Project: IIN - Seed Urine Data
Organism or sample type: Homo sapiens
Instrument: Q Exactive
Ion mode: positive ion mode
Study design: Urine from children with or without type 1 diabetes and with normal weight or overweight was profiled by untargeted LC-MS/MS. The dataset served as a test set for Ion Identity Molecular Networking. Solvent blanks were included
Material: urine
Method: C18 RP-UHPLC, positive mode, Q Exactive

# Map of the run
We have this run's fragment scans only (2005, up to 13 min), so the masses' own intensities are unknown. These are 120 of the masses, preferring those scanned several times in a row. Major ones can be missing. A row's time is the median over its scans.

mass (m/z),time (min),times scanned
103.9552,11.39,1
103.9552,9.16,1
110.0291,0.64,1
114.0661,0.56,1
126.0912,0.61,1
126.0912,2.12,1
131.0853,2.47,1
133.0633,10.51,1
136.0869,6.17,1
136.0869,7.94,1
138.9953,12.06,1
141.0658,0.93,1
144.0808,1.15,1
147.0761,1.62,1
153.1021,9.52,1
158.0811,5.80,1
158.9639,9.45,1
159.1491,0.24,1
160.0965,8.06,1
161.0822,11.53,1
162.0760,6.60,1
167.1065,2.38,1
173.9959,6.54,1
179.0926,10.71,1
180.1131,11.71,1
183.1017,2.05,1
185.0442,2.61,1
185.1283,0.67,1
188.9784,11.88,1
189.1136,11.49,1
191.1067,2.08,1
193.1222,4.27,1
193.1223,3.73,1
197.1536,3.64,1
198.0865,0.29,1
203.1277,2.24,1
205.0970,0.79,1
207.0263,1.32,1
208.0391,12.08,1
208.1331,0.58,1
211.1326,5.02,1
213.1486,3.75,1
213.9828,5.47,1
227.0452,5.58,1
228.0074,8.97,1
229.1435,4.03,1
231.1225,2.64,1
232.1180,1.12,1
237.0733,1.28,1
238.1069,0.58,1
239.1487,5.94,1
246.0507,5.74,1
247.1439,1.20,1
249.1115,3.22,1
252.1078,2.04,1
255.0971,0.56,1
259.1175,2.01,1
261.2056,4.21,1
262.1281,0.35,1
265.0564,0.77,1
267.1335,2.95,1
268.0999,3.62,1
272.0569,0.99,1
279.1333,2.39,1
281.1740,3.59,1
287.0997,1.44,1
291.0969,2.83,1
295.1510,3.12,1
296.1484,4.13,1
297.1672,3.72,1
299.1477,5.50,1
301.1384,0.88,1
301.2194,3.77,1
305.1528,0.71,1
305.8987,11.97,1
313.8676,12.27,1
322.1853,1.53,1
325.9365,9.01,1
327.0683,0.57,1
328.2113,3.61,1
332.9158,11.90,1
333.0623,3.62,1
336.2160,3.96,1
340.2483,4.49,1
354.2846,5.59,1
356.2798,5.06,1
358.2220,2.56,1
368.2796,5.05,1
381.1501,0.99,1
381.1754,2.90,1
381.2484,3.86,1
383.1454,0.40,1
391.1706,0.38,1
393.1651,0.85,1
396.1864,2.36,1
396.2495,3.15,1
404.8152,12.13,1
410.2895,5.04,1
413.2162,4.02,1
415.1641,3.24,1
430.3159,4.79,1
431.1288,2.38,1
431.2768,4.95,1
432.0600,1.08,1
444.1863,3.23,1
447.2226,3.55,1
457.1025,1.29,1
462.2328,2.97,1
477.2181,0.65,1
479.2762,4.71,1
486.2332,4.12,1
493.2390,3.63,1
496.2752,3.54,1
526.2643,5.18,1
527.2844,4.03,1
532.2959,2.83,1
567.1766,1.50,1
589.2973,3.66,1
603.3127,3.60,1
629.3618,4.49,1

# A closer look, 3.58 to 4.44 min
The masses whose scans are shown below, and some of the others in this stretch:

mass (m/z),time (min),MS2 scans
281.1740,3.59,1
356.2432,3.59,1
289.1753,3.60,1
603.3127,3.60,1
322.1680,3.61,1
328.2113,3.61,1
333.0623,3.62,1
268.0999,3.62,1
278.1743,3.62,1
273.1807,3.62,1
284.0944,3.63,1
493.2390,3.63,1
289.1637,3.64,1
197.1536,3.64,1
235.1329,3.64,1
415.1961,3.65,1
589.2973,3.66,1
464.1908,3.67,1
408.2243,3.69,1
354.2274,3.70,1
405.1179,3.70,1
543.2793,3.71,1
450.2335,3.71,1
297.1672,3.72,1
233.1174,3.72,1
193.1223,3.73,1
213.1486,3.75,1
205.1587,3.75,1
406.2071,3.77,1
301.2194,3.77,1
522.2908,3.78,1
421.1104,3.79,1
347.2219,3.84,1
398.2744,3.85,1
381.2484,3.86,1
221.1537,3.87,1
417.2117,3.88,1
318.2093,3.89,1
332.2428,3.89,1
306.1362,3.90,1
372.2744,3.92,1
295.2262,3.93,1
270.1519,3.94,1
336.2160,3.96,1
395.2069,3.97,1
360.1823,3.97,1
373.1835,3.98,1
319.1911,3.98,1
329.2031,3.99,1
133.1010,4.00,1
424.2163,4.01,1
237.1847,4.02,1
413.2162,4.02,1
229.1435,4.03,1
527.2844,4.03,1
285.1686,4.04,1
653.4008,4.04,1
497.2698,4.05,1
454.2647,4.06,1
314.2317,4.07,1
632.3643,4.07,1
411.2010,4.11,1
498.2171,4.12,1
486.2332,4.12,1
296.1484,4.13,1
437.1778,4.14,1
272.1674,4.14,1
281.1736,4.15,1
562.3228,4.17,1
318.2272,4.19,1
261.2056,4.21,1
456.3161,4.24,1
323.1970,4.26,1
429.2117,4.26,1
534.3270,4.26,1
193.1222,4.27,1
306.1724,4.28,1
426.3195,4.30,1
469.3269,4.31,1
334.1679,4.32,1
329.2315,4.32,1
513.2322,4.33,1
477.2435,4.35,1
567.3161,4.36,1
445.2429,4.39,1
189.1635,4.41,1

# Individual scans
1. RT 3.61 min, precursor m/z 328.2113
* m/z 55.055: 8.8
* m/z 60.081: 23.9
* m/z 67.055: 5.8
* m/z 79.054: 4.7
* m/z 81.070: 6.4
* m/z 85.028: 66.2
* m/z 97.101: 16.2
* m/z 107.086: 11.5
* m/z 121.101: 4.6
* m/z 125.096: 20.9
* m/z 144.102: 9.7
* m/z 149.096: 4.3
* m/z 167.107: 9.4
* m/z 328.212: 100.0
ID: acylcarnitine; CAR 10:2;O; C17H29NO5; [M+H]+. The places of the oxygens and of any double bond are not determined.
Peaks: 55.055 = C4H7+; 60.081 = C3H10N+; 67.055 = C5H7+; 79.054 = C6H7+; 81.070 = C6H9+; 85.028 = C4H5O2+; 97.101 = C7H13+; 107.086 = C8H11+; 121.101 = C9H13+; 125.096 = C8H13O+; 144.102 = C7H14NO2+; 149.096 = C10H13O+; 167.107 = C10H15O2+; 328.212 = precursor

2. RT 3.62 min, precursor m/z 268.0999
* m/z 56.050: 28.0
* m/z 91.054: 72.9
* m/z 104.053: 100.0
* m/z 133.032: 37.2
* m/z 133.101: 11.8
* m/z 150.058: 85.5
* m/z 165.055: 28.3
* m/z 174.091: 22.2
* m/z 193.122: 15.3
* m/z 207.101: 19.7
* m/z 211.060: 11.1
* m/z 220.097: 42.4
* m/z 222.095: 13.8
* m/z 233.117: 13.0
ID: [M+H]+ of C13H17NO3S; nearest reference CSCCC(NC(=O)Cc1ccccc1)C(=O)O, or a close isomer.
Peaks: 56.050 = C3H6N+; 91.054 = C7H7+; 104.053 = C4H10NS+; 133.032 = C5H9O2S+; 150.058 = C5H12NO2S+; 174.091 = C11H12NO+ (C2H6O2S lost); 220.097 = C12H14NO3+ (CH4S lost); 222.095 = C12H16NOS+ (CH2O2 lost)

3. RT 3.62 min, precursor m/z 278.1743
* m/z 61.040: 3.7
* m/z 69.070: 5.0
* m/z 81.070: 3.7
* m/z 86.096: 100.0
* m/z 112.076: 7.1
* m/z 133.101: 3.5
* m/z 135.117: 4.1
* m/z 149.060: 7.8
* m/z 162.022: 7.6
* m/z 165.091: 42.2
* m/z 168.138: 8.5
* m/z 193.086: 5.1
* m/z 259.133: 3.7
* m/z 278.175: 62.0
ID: Ion C16H24NO3+, likely [M+H]+ of C16H23NO3; structure open. (p = 0.77).
Peaks: 69.070 = C5H9+; 86.096 = C5H12N+; 112.076 = C6H10NO+; 135.117 = C10H15+; 149.060 = C9H9O2+; 165.091 = C10H13O2+; 168.138 = C10H18NO+; 193.086 = C11H13O3+ (C5H11N lost); 278.175 = precursor

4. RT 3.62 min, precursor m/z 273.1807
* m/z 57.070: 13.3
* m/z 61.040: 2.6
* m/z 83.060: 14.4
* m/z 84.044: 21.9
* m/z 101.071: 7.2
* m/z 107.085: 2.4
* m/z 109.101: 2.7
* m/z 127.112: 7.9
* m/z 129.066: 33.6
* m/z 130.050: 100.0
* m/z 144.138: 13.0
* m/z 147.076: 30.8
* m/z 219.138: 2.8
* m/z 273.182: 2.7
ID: Level 2: C13H24N2O4 | [M+H]+ | CCCCCCCC(=O)NC(CCC(N)=O)C(=O)O.
Peaks: 57.070 = C4H9+; 83.060 = C4H7N2+; 84.044 = C4H6NO+; 101.071 = C4H9N2O+; 109.101 = C8H13+; 127.112 = C8H15O+; 129.066 = C5H9N2O2+; 130.050 = C5H8NO3+; 144.138 = C8H18NO+; 147.076 = C5H11N2O3+; 273.182 = precursor

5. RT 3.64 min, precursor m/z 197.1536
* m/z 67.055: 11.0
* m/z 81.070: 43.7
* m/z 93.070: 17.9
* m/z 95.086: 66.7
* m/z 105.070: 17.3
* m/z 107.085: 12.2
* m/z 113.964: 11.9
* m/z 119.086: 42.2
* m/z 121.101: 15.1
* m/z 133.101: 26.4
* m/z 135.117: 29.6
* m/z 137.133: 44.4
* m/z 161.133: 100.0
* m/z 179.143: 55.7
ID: Composition C12H21O2+; not identified further. (p = 1.00).
Peaks: 67.055 = C5H7+; 81.070 = C6H9+; 93.070 = C7H9+; 95.086 = C7H11+; 105.070 = C8H9+; 107.085 = C8H11+ (C4H10O2 lost); 119.086 = C9H11+; 121.101 = C9H13+ (C3H8O2 lost); 133.101 = C10H13+; 135.117 = C10H15+ (C2H6O2 lost); 137.133 = C10H17+ (C2H4O2 lost); 161.133 = C12H17+ (2 H2O lost); 179.143 = C12H19O+ (H2O lost)

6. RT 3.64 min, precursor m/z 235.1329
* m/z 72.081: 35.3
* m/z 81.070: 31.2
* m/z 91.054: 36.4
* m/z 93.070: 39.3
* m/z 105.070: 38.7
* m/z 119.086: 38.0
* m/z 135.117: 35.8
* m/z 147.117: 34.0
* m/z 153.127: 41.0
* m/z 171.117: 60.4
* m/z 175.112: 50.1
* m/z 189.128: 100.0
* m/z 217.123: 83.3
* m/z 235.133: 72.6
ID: Composition C14H19O3+; not identified further. (p = 1.00).
Peaks: 81.070 = C6H9+; 91.054 = C7H7+; 93.070 = C7H9+; 105.070 = C8H9+; 119.086 = C9H11+; 135.117 = C10H15+; 147.117 = C11H15+ (C3H4O3 lost); 153.127 = C10H17O+ (C4H2O2 lost); 171.117 = C13H15+ (CH2O2 + H2O lost); 175.112 = C12H15O+ (C2H4O2 lost); 189.128 = C13H17O+ (CH2O2 lost); 217.123 = C14H17O2+ (H2O lost); 235.133 = precursor

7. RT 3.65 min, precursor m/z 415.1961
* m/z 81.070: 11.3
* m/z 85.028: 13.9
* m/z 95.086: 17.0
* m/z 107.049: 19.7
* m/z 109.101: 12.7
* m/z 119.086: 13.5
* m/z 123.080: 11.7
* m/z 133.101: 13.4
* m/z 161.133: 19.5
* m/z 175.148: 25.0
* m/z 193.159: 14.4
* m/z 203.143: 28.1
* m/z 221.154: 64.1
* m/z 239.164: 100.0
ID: Composition C20H31O9+; not identified further. (p = 1.00).
Peaks: 81.070 = C6H9+; 85.028 = C4H5O2+; 95.086 = C7H11+; 107.049 = C7H7O+; 109.101 = C8H13+; 119.086 = C9H11+; 123.080 = C8H11O+; 133.101 = C10H13+; 161.133 = C12H17+; 175.148 = C13H19+; 193.159 = C13H21O+; 203.143 = C14H19O+; 221.154 = C14H21O2+; 239.164 = C14H23O3+

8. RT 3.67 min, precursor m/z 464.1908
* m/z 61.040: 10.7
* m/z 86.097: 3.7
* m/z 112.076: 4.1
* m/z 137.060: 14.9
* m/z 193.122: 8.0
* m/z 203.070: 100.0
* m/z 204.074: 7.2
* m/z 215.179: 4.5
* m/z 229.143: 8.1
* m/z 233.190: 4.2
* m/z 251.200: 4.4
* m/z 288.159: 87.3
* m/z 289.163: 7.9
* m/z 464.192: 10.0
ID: Ion C23H30NO9+, likely [M+H]+ of C23H29NO9; structure open. (p = 0.93).
Peaks: 112.076 = C6H10NO+; 137.060 = C8H9O2+; 193.122 = C12H17O2+; 203.070 = C12H11O3+; 215.179 = C16H23+; 229.143 = C12H21O4+; 233.190 = C16H25O+; 288.159 = C17H22NO3+; 464.192 = precursor
Ranked candidates for C23H29NO9 [M+H]+: COc1cc(C=CC=CC(=O)N2CCCCC2)ccc1OC1OC(C(=O)O)C(O)C(O)C1O (in silico) (0.22); something else (0.78)

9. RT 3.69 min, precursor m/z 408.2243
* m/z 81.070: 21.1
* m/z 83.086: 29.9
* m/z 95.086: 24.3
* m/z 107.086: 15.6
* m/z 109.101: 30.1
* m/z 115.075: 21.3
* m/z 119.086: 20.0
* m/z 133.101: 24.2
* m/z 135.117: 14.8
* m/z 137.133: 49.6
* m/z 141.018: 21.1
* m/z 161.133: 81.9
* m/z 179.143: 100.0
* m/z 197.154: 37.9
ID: Ion C18H34NO9+, likely [M+NH4]+ of C18H30O9; structure open. (p = 0.94).
Peaks: 81.070 = C6H9+; 83.086 = C6H11+; 95.086 = C7H11+; 107.086 = C8H11+; 109.101 = C8H13+; 115.075 = C6H11O2+; 119.086 = C9H11+; 133.101 = C10H13+; 135.117 = C10H15+; 137.133 = C10H17+; 141.018 = C6H5O4+; 161.133 = C12H17+; 179.143 = C12H19O+; 197.154 = C12H21O2+

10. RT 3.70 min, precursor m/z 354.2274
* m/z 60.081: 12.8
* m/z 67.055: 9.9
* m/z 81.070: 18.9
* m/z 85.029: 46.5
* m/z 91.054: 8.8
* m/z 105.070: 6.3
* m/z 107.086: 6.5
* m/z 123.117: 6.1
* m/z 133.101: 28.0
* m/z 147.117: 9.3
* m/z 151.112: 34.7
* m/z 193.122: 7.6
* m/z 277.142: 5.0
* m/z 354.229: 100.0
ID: Lipid: CAR 12:3;O (C19H31NO5, [M+H]+).
Peaks: 60.081 = C3H10N+; 67.055 = C5H7+; 81.070 = C6H9+; 85.029 = C4H5O2+; 91.054 = C7H7+; 105.070 = C8H9+; 107.086 = C8H11+; 123.117 = C9H15+; 133.101 = C10H13+; 147.117 = C11H15+; 151.112 = C10H15O+; 193.122 = C12H17O2+; 354.229 = precursor

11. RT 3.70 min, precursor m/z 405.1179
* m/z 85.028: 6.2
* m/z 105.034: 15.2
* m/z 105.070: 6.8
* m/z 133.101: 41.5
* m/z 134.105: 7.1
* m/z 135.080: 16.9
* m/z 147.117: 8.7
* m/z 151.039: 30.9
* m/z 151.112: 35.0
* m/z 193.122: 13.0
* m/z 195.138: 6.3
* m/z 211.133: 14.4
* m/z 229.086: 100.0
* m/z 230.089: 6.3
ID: Ion C20H21O9+, likely [M+H]+ of C20H20O9; structure open. (p = 0.97).
Peaks: 85.028 = C4H5O2+; 105.034 = C7H5O+; 105.070 = C8H9+; 133.101 = C10H13+; 135.080 = C9H11O+; 147.117 = C11H15+; 151.039 = C8H7O3+; 151.112 = C10H15O+; 193.122 = C12H17O2+; 229.086 = C14H13O3+
Ranked candidates for C20H20O9 [M+H]+: COc1ccc(C(=O)c2ccccc2)c(OC2OC(C(=O)O)C(O)C(O)C2O)c1 (in silico) (0.18); something else (0.82)

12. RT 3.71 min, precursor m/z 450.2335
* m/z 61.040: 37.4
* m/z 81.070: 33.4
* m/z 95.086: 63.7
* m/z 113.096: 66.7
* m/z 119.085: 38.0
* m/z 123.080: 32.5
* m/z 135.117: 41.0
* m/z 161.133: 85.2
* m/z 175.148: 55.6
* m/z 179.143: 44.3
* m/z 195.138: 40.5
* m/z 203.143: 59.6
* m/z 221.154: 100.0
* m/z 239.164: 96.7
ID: Ion C20H36NO10+, likely [M+NH4]+ of C20H32O10; structure open. (p = 0.91).
Peaks: 81.070 = C6H9+; 95.086 = C7H11+; 113.096 = C7H13O+; 119.085 = C9H11+; 123.080 = C8H11O+; 135.117 = C10H15+; 161.133 = C12H17+; 175.148 = C13H19+; 179.143 = C12H19O+; 195.138 = C12H19O2+; 203.143 = C14H19O+; 221.154 = C14H21O2+; 239.164 = C14H23O3+

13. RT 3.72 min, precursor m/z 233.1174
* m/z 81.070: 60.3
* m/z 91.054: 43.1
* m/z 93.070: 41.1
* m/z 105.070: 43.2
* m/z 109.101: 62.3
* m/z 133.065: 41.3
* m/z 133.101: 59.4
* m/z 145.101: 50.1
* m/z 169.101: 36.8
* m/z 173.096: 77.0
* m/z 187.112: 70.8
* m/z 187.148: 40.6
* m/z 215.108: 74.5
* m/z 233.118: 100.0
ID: Composition C14H17O3+; not identified further. (p = 1.00).
Peaks: 81.070 = C6H9+; 91.054 = C7H7+; 93.070 = C7H9+; 105.070 = C8H9+; 109.101 = C8H13+; 133.065 = C9H9O+; 133.101 = C10H13+; 145.101 = C11H13+ (C3H4O3 lost); 169.101 = C13H13+ (CH2O2 + H2O lost); 173.096 = C12H13O+ (C2H4O2 lost); 187.112 = C13H15O+ (CH2O2 lost); 233.118 = precursor

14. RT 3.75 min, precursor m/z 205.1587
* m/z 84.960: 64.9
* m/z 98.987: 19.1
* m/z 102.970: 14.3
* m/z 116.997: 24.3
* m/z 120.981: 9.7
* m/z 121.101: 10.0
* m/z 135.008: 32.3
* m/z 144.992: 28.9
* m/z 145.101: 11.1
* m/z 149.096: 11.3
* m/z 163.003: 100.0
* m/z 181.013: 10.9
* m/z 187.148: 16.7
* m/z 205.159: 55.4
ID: Composition C14H21O+; not identified further. Some main peaks are unassigned, so the spectrum may be mixed.

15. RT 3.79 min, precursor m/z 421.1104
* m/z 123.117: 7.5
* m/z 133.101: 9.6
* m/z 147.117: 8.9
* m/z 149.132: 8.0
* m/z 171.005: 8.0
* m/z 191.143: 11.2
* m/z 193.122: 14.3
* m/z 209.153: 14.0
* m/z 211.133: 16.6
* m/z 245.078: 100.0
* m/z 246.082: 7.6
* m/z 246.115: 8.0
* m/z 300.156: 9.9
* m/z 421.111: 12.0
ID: Tentative composition C18H22NaO10+. This ion alone may not settle the call. (p = 0.70).
Peaks: 123.117 = C9H15+; 133.101 = C10H13+; 147.117 = C11H15+; 149.132 = C11H17+; 191.143 = C13H19O+; 193.122 = C12H17O2+; 211.133 = C12H19O3+; 245.078 = C12H14NaO4+; 421.111 = precursor

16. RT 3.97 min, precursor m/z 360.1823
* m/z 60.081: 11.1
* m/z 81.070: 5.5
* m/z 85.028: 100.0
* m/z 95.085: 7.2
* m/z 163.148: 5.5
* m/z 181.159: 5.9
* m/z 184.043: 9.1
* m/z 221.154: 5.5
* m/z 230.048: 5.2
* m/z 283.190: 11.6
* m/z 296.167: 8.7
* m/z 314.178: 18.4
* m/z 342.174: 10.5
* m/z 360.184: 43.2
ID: Tentative composition C17H30NO5S+. This ion alone may not settle the call. (p = 0.77).
Peaks: 60.081 = C3H10N+; 81.070 = C6H9+; 85.028 = C4H5O2+; 95.085 = C7H11+; 163.148 = C12H19+; 181.159 = C12H21O+; 184.043 = C8H10NO2S+; 221.154 = C14H21O2+; 230.048 = C9H12NO4S+; 283.190 = C16H27O4+ (CH3NOS lost); 296.167 = C16H26NO2S+ (CH2O2 + H2O lost); 314.178 = C16H28NO3S+ (CH2O2 lost); 342.174 = C17H28NO4S+ (H2O lost); 360.184 = precursor

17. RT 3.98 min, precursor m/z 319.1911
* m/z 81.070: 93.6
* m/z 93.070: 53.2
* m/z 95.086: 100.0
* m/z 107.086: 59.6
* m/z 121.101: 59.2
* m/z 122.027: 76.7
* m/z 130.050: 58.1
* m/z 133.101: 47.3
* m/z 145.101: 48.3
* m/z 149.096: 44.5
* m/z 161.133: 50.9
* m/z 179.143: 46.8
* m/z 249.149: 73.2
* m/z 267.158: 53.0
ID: Low-mass fragments fit 161.133 C12H17+, 149.096 C10H13O+, 145.101 C11H13+, 133.101 C10H13+, 121.101 C9H13+, 107.086 C8H11+, 95.086 C7H11+, 93.070 C7H9+, 81.070 C6H9+. No formula scored well. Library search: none.

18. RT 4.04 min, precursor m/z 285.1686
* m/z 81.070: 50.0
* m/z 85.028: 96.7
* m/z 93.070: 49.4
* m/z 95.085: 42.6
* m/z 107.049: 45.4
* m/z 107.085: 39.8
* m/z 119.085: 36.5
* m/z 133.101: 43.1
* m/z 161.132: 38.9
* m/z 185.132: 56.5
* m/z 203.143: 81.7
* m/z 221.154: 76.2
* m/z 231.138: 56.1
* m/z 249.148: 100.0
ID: Tentative composition C15H25O5+. (p = 0.78).
Peaks: 81.070 = C6H9+; 85.028 = C4H5O2+; 93.070 = C7H9+; 95.085 = C7H11+; 107.049 = C7H7O+; 107.085 = C8H11+; 119.085 = C9H11+; 133.101 = C10H13+; 161.132 = C12H17+; 185.132 = C14H17+; 203.143 = C14H19O+; 221.154 = C14H21O2+ (CH2O2 + H2O lost); 231.138 = C15H19O2+ (3 H2O lost); 249.148 = C15H21O3+ (2 H2O lost)

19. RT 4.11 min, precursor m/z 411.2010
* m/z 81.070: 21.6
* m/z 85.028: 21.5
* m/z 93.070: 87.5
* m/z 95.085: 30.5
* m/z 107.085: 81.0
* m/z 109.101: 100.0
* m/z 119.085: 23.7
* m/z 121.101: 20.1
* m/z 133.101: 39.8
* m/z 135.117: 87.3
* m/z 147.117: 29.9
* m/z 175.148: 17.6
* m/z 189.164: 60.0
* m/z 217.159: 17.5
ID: Tentative composition C21H31O8+. (p = 0.81).
Peaks: 81.070 = C6H9+; 85.028 = C4H5O2+; 93.070 = C7H9+; 95.085 = C7H11+; 107.085 = C8H11+; 109.101 = C8H13+; 119.085 = C9H11+; 121.101 = C9H13+; 133.101 = C10H13+; 135.117 = C10H15+; 147.117 = C11H15+; 175.148 = C13H19+; 189.164 = C14H21+; 217.159 = C15H21O+

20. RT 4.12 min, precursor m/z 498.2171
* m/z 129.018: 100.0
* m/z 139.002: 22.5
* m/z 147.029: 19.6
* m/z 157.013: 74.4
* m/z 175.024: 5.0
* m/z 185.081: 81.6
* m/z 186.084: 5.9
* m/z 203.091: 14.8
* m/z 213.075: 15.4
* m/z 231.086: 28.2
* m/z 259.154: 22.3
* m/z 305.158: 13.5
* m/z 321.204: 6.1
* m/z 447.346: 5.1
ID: Ion C20H36NO13+, likely [M+NH4]+ of C20H32O13; structure open. (p = 0.99).
Peaks: 129.018 = C5H5O4+; 147.029 = C5H7O5+; 157.013 = C6H5O5+; 175.024 = C6H7O6+; 185.081 = C9H13O4+; 203.091 = C9H15O5+; 213.075 = C10H13O5+; 231.086 = C10H15O6+; 259.154 = C13H23O5+

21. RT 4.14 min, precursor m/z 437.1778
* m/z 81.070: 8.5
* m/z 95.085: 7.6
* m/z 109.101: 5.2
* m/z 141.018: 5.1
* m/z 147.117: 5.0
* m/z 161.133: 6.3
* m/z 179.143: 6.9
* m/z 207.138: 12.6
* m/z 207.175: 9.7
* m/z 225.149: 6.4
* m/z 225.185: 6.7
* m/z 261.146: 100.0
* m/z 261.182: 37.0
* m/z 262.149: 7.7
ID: Ion C20H30NaO9+, likely [M+Na]+ of C20H30O9; structure open. (p = 0.96).
Peaks: 81.070 = C6H9+; 95.085 = C7H11+; 109.101 = C8H13+; 141.018 = C6H5O4+; 147.117 = C11H15+; 161.133 = C12H17+; 179.143 = C12H19O+; 207.138 = C13H19O2+; 207.175 = C14H23O+; 225.149 = C13H21O3+; 225.185 = C14H25O2+; 261.146 = C14H22NaO3+; 261.182 = C15H26NaO2+

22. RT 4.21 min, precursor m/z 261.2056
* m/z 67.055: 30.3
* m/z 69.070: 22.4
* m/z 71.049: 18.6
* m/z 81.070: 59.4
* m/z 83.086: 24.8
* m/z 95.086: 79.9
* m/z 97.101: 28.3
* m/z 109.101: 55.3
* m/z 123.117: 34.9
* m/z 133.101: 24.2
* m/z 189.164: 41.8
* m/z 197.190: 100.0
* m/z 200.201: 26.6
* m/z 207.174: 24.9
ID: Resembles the [M+H]+ spectrum of Brassylic acid (O=C(O)CCCCCCCCCCCC(=O)O, m/z 245.1747); the precursor differs by +CH4. Likely C14H28O4, observed as [M+H]+. The link is tentative.
Peaks: 67.055 = C5H7+; 69.070 = C5H9+; 71.049 = C4H7O+; 81.070 = C6H9+; 83.086 = C6H11+; 95.086 = C7H11+; 97.101 = C7H13+; 109.101 = C8H13+; 123.117 = C9H15+; 189.164 = C14H21+; 197.190 = C13H25O+ (CH2O2 + H2O lost); 207.174 = C14H23O+ (3 H2O lost)

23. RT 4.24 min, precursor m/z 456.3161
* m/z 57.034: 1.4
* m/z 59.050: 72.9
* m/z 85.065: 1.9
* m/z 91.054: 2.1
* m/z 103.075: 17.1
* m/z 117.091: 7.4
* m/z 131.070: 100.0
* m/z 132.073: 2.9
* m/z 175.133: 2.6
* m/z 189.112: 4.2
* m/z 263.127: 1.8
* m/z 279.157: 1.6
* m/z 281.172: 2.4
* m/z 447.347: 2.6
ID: Ion C21H46NO9+, likely [M+NH4]+ of C21H42O9; structure open. (p = 0.99). Class: Organooxygen compounds.
Peaks: 59.050 = C3H7O+; 103.075 = C5H11O2+; 117.091 = C6H13O2+; 131.070 = C6H11O3+; 189.112 = C9H17O4+
Ranked candidates for C21H42O9 [M+NH4]+: CC(O)COC(C)COC(C)COC(C)COC(C)COC(C)COC(C)C(=O)O (in silico) (0.15); CC(O)COC(C)COC(C)COC(C)COC(C)COC(C)COCCC(=O)O (0.05); something else (0.80)

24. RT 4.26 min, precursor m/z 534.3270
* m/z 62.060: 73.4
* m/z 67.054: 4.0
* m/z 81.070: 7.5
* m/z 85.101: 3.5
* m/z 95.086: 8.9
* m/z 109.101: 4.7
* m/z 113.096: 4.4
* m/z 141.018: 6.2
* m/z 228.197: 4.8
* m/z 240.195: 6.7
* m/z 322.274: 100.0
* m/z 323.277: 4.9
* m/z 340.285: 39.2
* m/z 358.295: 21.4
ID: Composition C26H48NO10+; not identified further. (p = 1.00).
Peaks: 62.060 = C2H8NO+; 67.054 = C5H7+; 81.070 = C6H9+; 95.086 = C7H11+; 109.101 = C8H13+; 113.096 = C7H13O+; 141.018 = C6H5O4+; 240.195 = C14H26NO2+; 322.274 = C20H36NO2+; 340.285 = C20H38NO3+; 358.295 = C20H40NO4+

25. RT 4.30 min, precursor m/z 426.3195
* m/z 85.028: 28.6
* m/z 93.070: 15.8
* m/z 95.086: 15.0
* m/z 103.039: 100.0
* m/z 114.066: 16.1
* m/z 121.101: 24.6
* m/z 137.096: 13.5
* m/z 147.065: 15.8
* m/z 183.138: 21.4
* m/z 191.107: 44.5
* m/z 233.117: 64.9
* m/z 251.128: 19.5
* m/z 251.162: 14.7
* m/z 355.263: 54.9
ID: Low-mass fragments fit 147.065 C6H11O4+, 137.096 C9H13O+, 121.101 C9H13+, 114.066 C4H8N3O+, 103.039 C4H7O3+, 95.086 C7H11+, 93.070 C7H9+, 85.028 C4H5O2+. No formula scored well. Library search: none.

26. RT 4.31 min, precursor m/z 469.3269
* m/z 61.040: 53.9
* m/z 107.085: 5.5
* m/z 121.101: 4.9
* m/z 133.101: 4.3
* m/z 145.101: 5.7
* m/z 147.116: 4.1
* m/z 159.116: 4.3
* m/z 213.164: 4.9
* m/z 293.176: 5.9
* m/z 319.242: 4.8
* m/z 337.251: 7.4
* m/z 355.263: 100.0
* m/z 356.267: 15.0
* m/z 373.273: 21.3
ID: Ion C25H45N2O6+, likely [M+NH4]+ of C25H41NO6; structure open. (p = 0.84).
Peaks: 107.085 = C8H11+; 121.101 = C9H13+; 133.101 = C10H13+; 145.101 = C11H13+; 147.116 = C11H15+; 159.116 = C12H15+; 213.164 = C16H21+; 319.242 = C24H31+; 337.251 = C24H33O+; 355.263 = C24H35O2+; 373.273 = C24H37O3+
Ranked candidates for C25H41NO6 [M+NH4]+: CC(CCC(=O)O)C1CCC2C3C(O)CC4CC(OC(N)=O)CCC4(C)C3CC(O)C12C (in silico) (0.22); something else (0.78)

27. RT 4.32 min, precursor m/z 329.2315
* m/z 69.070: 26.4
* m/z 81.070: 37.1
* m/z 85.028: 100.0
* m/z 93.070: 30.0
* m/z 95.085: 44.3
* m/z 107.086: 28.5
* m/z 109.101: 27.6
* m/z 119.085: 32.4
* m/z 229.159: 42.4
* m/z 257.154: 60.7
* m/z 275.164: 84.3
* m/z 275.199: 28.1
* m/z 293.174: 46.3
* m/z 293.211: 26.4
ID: Tentative composition C18H33O5+. (p = 0.83).
Peaks: 69.070 = C5H9+; 81.070 = C6H9+; 85.028 = C4H5O2+; 93.070 = C7H9+; 95.085 = C7H11+; 107.086 = C8H11+; 109.101 = C8H13+; 119.085 = C9H11+; 229.159 = C16H21O+; 293.211 = C18H29O3+ (2 H2O lost)

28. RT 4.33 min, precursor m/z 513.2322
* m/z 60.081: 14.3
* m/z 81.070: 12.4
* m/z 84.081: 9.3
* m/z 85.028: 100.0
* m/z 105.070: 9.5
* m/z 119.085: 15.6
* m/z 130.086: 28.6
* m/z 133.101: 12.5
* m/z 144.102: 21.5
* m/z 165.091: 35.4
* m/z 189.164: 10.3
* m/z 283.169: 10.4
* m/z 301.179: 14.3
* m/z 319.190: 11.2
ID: Composition C25H37O11+; not identified further. This ion alone may not settle the call. (p = 0.90).
Peaks: 81.070 = C6H9+; 85.028 = C4H5O2+; 105.070 = C8H9+; 119.085 = C9H11+; 133.101 = C10H13+; 165.091 = C10H13O2+; 189.164 = C14H21+; 283.169 = C19H23O2+; 301.179 = C19H25O3+; 319.190 = C19H27O4+

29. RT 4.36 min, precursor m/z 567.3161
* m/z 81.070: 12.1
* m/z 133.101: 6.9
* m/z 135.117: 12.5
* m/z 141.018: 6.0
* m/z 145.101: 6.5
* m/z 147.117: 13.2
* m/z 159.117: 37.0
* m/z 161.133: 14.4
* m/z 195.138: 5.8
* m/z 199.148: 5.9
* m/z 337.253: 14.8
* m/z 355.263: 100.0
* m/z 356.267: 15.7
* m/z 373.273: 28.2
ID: Composition C30H47O10+; not identified further. (p = 1.00). Class: Steroids and steroid derivatives.
Peaks: 81.070 = C6H9+; 133.101 = C10H13+; 135.117 = C10H15+; 141.018 = C6H5O4+; 145.101 = C11H13+; 147.117 = C11H15+; 159.117 = C12H15+; 161.133 = C12H17+; 195.138 = C12H19O2+; 199.148 = C15H19+; 337.253 = C24H33O+; 355.263 = C24H35O2+; 373.273 = C24H37O3+

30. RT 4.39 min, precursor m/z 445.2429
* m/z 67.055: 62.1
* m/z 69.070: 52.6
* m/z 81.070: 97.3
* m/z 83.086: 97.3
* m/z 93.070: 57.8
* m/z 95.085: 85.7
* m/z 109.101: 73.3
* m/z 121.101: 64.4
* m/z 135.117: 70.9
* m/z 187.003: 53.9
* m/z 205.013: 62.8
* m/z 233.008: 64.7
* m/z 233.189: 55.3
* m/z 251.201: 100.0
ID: Composition C22H37O9+; not identified further. (p = 0.96).
Peaks: 67.055 = C5H7+; 69.070 = C5H9+; 81.070 = C6H9+; 83.086 = C6H11+; 93.070 = C7H9+; 95.085 = C7H11+; 109.101 = C8H13+; 121.101 = C9H13+; 135.117 = C10H15+; 233.189 = C16H25O+; 251.201 = C16H27O2+

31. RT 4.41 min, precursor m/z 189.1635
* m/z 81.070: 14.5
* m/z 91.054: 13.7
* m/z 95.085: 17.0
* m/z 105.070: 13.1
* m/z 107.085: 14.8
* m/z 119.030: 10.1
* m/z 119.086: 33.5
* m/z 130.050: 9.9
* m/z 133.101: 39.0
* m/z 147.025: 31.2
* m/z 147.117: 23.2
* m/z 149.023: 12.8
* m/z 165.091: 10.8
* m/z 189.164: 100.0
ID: Composition C14H21+; not identified further. Possibly formed in the source. (p = 0.99).
Peaks: 81.070 = C6H9+; 91.054 = C7H7+ (C7H14 lost); 95.085 = C7H11+ (C7H10 lost); 105.070 = C8H9+ (C6H12 lost); 107.085 = C8H11+ (C6H10 lost); 119.086 = C9H11+ (C5H10 lost); 133.101 = C10H13+ (C4H8 lost); 147.117 = C11H15+ (C3H6 lost); 189.164 = precursor

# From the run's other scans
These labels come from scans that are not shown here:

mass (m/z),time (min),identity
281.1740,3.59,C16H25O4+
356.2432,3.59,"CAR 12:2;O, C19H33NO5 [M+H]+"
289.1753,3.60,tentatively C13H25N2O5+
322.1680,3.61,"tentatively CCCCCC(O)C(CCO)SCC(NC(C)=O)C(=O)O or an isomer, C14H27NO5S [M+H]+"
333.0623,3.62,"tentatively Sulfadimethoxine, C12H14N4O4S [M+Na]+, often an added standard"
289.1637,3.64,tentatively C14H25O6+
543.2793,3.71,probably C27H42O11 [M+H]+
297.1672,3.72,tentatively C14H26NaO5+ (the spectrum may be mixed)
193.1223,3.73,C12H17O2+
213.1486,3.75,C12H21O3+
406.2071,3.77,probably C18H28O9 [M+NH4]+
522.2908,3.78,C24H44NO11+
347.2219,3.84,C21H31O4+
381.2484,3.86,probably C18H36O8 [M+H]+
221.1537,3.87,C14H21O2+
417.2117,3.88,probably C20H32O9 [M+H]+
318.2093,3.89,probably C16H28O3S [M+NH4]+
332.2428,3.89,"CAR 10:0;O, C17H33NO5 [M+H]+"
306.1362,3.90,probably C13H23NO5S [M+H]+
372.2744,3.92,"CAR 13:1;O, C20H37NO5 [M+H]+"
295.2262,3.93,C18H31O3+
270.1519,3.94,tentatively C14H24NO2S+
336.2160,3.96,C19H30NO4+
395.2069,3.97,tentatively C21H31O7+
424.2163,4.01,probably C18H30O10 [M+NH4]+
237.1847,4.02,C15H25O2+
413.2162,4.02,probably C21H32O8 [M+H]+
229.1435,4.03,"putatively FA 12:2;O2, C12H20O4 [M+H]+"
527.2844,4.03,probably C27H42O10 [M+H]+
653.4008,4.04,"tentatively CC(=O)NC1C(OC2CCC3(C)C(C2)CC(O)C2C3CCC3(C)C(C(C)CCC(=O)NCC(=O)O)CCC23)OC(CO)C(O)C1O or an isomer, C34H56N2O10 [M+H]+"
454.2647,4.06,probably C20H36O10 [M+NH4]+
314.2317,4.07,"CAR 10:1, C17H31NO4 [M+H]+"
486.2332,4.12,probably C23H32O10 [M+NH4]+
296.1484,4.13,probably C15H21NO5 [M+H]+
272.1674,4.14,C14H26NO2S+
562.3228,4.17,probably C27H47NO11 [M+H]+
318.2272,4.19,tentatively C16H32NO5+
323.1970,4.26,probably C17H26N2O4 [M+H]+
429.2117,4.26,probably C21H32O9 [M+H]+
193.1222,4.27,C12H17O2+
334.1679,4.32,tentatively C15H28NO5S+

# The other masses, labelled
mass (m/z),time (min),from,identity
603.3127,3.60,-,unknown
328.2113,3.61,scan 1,"CAR 10:2;O, C17H29NO5 [M+H]+"
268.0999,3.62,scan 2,"tentatively CSCCC(NC(=O)Cc1ccccc1)C(=O)O or an isomer, C13H17NO3S [M+H]+"
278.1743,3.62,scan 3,probably C16H23NO3 [M+H]+
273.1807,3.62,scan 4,"putatively CCCCCCCC(=O)NC(CCC(N)=O)C(=O)O, C13H24N2O4 [M+H]+"
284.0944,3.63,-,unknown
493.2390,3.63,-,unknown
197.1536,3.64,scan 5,C12H21O2+
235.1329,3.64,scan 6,C14H19O3+
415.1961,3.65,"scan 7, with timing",probably [M+H-H2O]+ of the molecule that gives 450.2335 (C20H32O10)
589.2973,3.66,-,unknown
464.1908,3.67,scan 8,probably C23H29NO9 [M+H]+
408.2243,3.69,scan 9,probably C18H30O9 [M+NH4]+
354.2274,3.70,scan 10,"CAR 12:3;O, C19H31NO5 [M+H]+"
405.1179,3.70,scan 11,probably C20H20O9 [M+H]+
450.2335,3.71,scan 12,probably C20H32O10 [M+NH4]+
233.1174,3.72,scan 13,C14H17O3+
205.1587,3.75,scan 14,probably C14H21O+ (the spectrum may be mixed)
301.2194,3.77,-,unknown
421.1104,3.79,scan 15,tentatively C18H22NaO10+
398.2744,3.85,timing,probably [M+NH4]+ of the molecule that gives 381.2484 (C18H36O8)
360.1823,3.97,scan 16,tentatively C17H30NO5S+
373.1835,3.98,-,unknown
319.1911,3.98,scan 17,unknown
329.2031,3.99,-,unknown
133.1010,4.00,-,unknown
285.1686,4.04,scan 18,tentatively C15H25O5+
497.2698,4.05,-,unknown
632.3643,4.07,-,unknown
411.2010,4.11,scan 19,tentatively C21H31O8+
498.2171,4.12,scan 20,probably C20H32O13 [M+NH4]+
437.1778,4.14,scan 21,probably C20H30O9 [M+Na]+
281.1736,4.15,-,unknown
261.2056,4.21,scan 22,probably C14H28O4 [M+H]+
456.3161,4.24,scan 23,probably C21H42O9 [M+NH4]+
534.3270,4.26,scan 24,C26H48NO10+
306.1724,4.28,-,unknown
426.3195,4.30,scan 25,unknown
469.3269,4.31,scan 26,probably C25H41NO6 [M+NH4]+
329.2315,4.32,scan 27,tentatively C18H33O5+
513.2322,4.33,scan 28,probably C25H37O11+
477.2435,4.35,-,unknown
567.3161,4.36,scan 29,C30H47O10+
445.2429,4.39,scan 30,C22H37O9+
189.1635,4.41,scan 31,C14H21+

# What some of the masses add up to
- At 3.71 min, 2 masses probably come from one molecule, C20H32O10: 450.2335 [M+NH4]+ and 415.1961 [M+H-H2O]+.
- At 3.86 min, 2 masses probably come from one molecule, C18H36O8: 381.2484 [M+H]+ and 398.2744 [M+NH4]+.